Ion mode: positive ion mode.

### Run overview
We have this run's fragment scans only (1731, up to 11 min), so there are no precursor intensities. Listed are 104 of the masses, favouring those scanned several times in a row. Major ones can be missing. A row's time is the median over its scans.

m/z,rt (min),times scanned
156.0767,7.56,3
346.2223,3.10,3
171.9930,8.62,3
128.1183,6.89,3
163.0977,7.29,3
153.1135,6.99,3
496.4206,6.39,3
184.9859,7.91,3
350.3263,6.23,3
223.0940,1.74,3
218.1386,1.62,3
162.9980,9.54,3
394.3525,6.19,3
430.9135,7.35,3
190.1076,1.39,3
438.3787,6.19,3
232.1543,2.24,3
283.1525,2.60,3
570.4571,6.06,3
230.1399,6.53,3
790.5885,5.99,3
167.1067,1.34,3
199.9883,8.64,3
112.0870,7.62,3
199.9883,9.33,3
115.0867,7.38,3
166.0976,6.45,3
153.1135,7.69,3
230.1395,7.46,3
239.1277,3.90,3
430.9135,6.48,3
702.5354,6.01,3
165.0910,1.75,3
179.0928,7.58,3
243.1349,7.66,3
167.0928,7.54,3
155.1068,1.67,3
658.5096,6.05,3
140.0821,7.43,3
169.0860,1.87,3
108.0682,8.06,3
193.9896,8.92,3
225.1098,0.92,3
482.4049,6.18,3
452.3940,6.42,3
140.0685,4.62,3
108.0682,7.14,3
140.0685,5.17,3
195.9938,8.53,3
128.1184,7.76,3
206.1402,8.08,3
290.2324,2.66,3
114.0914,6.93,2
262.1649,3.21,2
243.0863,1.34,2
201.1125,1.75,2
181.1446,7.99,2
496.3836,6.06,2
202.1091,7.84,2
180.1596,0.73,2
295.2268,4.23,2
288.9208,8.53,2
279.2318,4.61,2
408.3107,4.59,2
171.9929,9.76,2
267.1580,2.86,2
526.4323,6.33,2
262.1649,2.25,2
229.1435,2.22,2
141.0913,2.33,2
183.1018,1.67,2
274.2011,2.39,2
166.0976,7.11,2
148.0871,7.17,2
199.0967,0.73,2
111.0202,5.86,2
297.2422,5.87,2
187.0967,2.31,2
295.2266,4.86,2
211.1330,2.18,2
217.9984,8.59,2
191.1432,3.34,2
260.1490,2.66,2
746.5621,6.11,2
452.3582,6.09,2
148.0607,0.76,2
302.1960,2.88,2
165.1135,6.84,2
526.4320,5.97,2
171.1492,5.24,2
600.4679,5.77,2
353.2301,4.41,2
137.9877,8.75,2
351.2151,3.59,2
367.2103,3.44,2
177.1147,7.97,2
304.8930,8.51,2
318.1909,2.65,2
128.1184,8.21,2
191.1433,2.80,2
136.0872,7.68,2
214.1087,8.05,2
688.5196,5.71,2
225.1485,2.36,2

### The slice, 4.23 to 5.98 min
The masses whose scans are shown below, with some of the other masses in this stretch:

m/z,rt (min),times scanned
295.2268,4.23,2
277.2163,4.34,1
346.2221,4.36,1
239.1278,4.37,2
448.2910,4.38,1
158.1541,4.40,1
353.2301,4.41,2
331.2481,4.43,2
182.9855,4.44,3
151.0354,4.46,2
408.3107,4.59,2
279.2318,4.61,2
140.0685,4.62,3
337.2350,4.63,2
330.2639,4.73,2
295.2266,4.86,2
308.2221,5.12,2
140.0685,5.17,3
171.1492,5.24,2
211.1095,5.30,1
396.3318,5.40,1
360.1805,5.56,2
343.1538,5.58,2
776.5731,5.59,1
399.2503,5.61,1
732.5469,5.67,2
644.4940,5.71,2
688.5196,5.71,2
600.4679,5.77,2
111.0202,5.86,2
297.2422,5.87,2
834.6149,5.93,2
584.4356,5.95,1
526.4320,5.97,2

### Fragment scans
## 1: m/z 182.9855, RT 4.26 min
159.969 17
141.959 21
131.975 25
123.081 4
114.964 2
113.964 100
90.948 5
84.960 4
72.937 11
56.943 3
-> Likely inorganic or metal-containing ion. Estimated probability 0.80.

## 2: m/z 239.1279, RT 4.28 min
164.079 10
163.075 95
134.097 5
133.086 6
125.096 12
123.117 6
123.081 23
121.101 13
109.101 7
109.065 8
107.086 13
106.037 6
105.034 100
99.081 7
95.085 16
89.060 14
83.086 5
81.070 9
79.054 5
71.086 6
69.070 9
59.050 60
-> C13H19O4+; most likely C13H18O4 as [M+H]+. No structure assigned. Estimated probability 0.93. Class: Benzene and substituted derivatives. A better scan would help confirm this.
Fragment ions: 163.075 C10H11O2+ loss of C3H8O2; 133.086 C6H13O3+; 125.096 C8H13O+; 123.117 C9H15+; 123.081 C8H11O+; 121.101 C9H13+; 109.101 C8H13+; 109.065 C7H9O+; 107.086 C8H11+; 105.034 C7H5O+; 99.081 C6H11O+; 95.085 C7H11+; 89.060 C4H9O2+; 83.086 C6H11+; 81.070 C6H9+; 79.054 C6H7+; 71.086 C5H11+; 69.070 C5H9+; 59.050 C3H7O+

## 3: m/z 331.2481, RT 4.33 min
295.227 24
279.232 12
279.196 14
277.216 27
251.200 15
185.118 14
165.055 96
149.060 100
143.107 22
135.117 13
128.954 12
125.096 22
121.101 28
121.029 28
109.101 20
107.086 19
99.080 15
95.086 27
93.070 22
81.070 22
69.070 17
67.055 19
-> C18H35O5+; most likely C18H34O5 as [M+H]+. No structure assigned. Estimated probability 0.76.
Fragment ions: 295.227 C18H31O3+ loss of 2 H2O; 279.196 C17H27O3+; 277.216 C18H29O2+ loss of 3 H2O; 251.200 C16H27O2+; 185.118 C10H17O3+; 149.060 C9H9O2+; 143.107 C8H15O2+; 135.117 C10H15+; 125.096 C8H13O+; 121.101 C9H13+; 121.029 C7H5O2+; 109.101 C8H13+; 107.086 C8H11+; 99.080 C6H11O+; 95.086 C7H11+; 93.070 C7H9+; 81.070 C6H9+; 69.070 C5H9+; 67.055 C5H7+

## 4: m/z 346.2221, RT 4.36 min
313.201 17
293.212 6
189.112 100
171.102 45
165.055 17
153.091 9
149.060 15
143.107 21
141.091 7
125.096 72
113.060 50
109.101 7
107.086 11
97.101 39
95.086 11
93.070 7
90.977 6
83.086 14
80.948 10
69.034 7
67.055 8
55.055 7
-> C17H32NO6+; most likely C17H28O6 as [M+NH4]+. No structure assigned. Estimated probability 0.75.
Fragment ions: 189.112 C9H17O4+; 171.102 C9H15O3+; 165.055 C9H9O3+; 153.091 C9H13O2+; 149.060 C9H9O2+; 143.107 C8H15O2+; 141.091 C8H13O2+; 125.096 C8H13O+; 113.060 C6H9O2+; 109.101 C8H13+; 107.086 C8H11+; 97.101 C7H13+; 95.086 C7H11+; 93.070 C7H9+; 83.086 C6H11+; 69.034 C4H5O+; 67.055 C5H7+; 55.055 C4H7+

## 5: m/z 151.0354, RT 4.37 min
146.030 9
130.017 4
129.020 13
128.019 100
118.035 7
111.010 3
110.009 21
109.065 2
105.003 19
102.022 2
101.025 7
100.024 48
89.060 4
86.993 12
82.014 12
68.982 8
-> Reads as magnesium adduct ion (MgC5H7N2O2+). Estimated probability 0.79.

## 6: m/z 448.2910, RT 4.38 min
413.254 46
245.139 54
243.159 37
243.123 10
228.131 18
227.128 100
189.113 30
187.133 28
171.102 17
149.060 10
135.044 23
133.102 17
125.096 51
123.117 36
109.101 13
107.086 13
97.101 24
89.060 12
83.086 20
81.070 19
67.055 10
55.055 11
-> Tentative composition C22H42NO8+.
Fragment ions: 413.254 C22H37O7+ loss of H2O + NH3; 245.139 C12H21O5+; 243.159 C13H23O4+; 243.123 C12H19O5+; 227.128 C12H19O4+; 189.113 C9H17O4+; 187.133 C10H19O3+; 171.102 C9H15O3+; 149.060 C9H9O2+; 135.044 C8H7O2+; 133.102 C10H13+; 125.096 C8H13O+; 123.117 C9H15+; 109.101 C8H13+; 107.086 C8H11+; 97.101 C7H13+; 89.060 C4H9O2+; 83.086 C6H11+; 81.070 C6H9+; 67.055 C5H7+; 55.055 C4H7+

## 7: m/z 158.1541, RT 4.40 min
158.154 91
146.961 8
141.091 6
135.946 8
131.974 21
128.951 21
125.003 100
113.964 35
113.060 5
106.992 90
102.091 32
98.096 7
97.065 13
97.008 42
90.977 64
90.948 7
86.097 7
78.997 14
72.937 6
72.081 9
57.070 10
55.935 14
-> Tentative composition C9H20NO+. Some main peaks are unassigned, so the spectrum may be mixed.

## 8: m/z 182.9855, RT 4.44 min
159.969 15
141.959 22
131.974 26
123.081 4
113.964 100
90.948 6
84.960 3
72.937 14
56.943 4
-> Likely inorganic or metal-containing ion. Estimated probability 0.80.

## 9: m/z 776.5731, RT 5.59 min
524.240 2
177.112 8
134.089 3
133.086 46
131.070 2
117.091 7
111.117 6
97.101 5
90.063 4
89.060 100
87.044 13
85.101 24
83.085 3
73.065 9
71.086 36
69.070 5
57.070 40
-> C38H82NO14+; most likely C38H78O14 as [M+NH4]+. No structure assigned. Estimated probability 0.93. Class: Organooxygen compounds.
Ranked candidates for C38H78O14 [M+NH4]+: 0.47 CCCCCCCCCCCCOCCOCCOCCOCCOCCOCCOCCOCCOCCOCCOCCOCCOCCO; 0.53 other
Fragment ions: 177.112 C8H17O4+; 133.086 C6H13O3+; 117.091 C6H13O2+; 111.117 C8H15+; 97.101 C7H13+; 89.060 C4H9O2+; 87.044 C4H7O2+; 85.101 C6H13+; 73.065 C4H9O+; 71.086 C5H11+; 69.070 C5H9+; 57.070 C4H9+

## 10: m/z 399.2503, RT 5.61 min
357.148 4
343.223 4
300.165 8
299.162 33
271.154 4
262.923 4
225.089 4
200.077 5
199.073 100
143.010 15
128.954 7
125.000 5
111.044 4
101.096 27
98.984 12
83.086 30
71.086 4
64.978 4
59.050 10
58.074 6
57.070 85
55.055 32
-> Composition C18H40O7P+; not identified further. Estimated probability 1.00. Class: Organic phosphoric acids and derivatives.
Fragment ions: 299.162 C12H28O6P+; 225.089 C8H18O5P+; 199.073 C6H16O5P+; 143.010 C2H8O5P+; 125.000 C2H6O4P+; 111.044 C6H7O2+; 101.096 C6H13O+; 98.984 H4O4P+; 83.086 C6H11+; 59.050 C3H7O+; 57.070 C4H9+; 55.055 C4H7+

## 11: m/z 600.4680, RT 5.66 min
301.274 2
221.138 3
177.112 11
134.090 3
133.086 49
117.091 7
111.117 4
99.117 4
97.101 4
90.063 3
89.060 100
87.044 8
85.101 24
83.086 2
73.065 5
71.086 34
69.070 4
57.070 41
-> [M+NH4]+ of Polidocanol (C30H62O10); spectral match. CCCCCCCCCCCCOCCOCCOCCOCCOCCOCCOCCOCCOCCO Chain isomers are possible. Belongs to Organic oxygen compounds > Organooxygen compounds.
Fragment ions: 301.274 C18H37O3+; 221.138 C10H21O5+; 177.112 C8H17O4+; 133.086 C6H13O3+; 117.091 C6H13O2+; 111.117 C8H15+; 99.117 C7H15+; 97.101 C7H13+; 89.060 C4H9O2+; 87.044 C4H7O2+; 85.101 C6H13+; 83.086 C6H11+; 73.065 C4H9O+; 71.086 C5H11+; 69.070 C5H9+; 57.070 C4H9+

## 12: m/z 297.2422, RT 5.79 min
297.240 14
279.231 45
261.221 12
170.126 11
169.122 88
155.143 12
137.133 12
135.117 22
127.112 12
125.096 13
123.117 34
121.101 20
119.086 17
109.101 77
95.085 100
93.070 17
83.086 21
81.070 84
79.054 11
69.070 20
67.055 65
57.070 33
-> Composition C18H33O3+; not identified further. Estimated probability 1.00.
Fragment ions: 297.240 precursor; 279.231 C18H31O2+ loss of H2O; 261.221 C18H29O+ loss of 2 H2O; 169.122 C10H17O2+; 155.143 C10H19O+; 137.133 C10H17+; 135.117 C10H15+; 127.112 C8H15O+; 125.096 C8H13O+; 123.117 C9H15+; 121.101 C9H13+; 119.086 C9H11+; 109.101 C8H13+; 95.085 C7H11+; 93.070 C7H9+; 83.086 C6H11+; 81.070 C6H9+; 79.054 C6H7+; 69.070 C5H9+; 67.055 C5H7+; 57.070 C4H9+

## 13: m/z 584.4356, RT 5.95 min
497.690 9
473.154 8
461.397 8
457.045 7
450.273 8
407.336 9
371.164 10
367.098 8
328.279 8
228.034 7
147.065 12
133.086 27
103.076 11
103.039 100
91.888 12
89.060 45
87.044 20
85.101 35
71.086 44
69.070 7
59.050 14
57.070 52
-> C29H62NO10+; most likely C29H58O10 as [M+NH4]+. No structure assigned. Estimated probability 0.95. Class: Carboxylic acids and derivatives.
Ranked candidates for C29H58O10 [M+NH4]+: 0.41 CCCCCCCCCCCCCOCCOCCOCCOCCOCCOCCOCCOCC(=O)O; 0.05 CCCCCCCCCCCCOCCOCCOCCOCCOCCOCCOCCOCC(=O)OC; 0.04 CCCCCCCCCOCCOCCOCCOCCOCCOCCOCCOCC(=O)OC(C)(C)C (in silico); 0.50 other
Fragment ions: 407.336 C22H47O6+; 228.034 C5H10NO9+; 147.065 C6H11O4+; 133.086 C6H13O3+; 103.076 C5H11O2+; 103.039 C4H7O3+; 89.060 C4H9O2+; 87.044 C4H7O2+; 85.101 C6H13+; 71.086 C5H11+; 69.070 C5H9+; 59.050 C3H7O+; 57.070 C4H9+

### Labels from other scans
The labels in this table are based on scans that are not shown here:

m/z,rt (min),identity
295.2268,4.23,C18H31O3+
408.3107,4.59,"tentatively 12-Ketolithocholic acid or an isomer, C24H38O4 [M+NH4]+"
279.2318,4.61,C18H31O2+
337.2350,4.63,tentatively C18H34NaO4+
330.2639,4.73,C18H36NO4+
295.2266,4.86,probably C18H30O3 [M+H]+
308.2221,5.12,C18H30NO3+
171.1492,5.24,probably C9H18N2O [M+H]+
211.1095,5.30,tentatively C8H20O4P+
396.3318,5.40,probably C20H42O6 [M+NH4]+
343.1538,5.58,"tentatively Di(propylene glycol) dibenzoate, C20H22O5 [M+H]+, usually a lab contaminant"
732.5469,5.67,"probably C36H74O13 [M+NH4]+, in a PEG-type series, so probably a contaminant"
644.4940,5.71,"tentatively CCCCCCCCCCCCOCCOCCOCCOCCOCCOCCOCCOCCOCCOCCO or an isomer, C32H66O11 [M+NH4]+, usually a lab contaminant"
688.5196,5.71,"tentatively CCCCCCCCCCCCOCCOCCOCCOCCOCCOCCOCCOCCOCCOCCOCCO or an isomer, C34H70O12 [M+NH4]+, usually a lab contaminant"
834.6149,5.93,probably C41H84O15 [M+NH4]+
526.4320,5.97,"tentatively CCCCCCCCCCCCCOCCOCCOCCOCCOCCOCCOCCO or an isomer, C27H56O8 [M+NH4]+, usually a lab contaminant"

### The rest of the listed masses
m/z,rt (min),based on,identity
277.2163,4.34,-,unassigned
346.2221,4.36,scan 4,probably C17H28O6 [M+NH4]+
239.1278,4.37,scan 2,probably C13H18O4 [M+H]+
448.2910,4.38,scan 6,tentatively C22H42NO8+
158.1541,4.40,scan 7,tentatively C9H20NO+ (the spectrum may be mixed)
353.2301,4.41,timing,probably [M+Na]+ of the molecule that gives 331.2481 (C18H34O5)
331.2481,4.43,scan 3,probably C18H34O5 [M+H]+
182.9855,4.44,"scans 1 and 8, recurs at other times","probably an inorganic or metal-containing ion (perhaps background, or a peak's tail)"
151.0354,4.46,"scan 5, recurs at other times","probably a magnesium adduct ion (perhaps background, or a peak's tail)"
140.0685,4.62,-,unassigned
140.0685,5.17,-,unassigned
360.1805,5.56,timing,"probably [M+NH4]+ of the molecule that gives 343.1538 (tentatively Di(propylene glycol) dibenzoate), usually a lab contaminant"
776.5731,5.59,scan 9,"probably C38H78O14 [M+NH4]+, in a PEG-type series, so probably a contaminant"
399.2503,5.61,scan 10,C18H40O7P+
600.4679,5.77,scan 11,"putatively Polidocanol or an isomer, C30H62O10 [M+NH4]+, usually a lab contaminant"
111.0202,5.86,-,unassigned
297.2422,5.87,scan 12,C18H33O3+
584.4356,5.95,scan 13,"probably C29H58O10 [M+NH4]+, in a PEG-type series, so probably a contaminant"

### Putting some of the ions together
- At 4.43 min, 2 masses probably come from one molecule, C18H34O5: 331.2481 [M+H]+ and 353.2301 [M+Na]+.
- At 5.58 min, 2 masses probably come from one molecule, tentatively Di(propylene glycol) dibenzoate (C20H22O5), usually a lab contaminant: 343.1538 [M+H]+ and 360.1805 [M+NH4]+.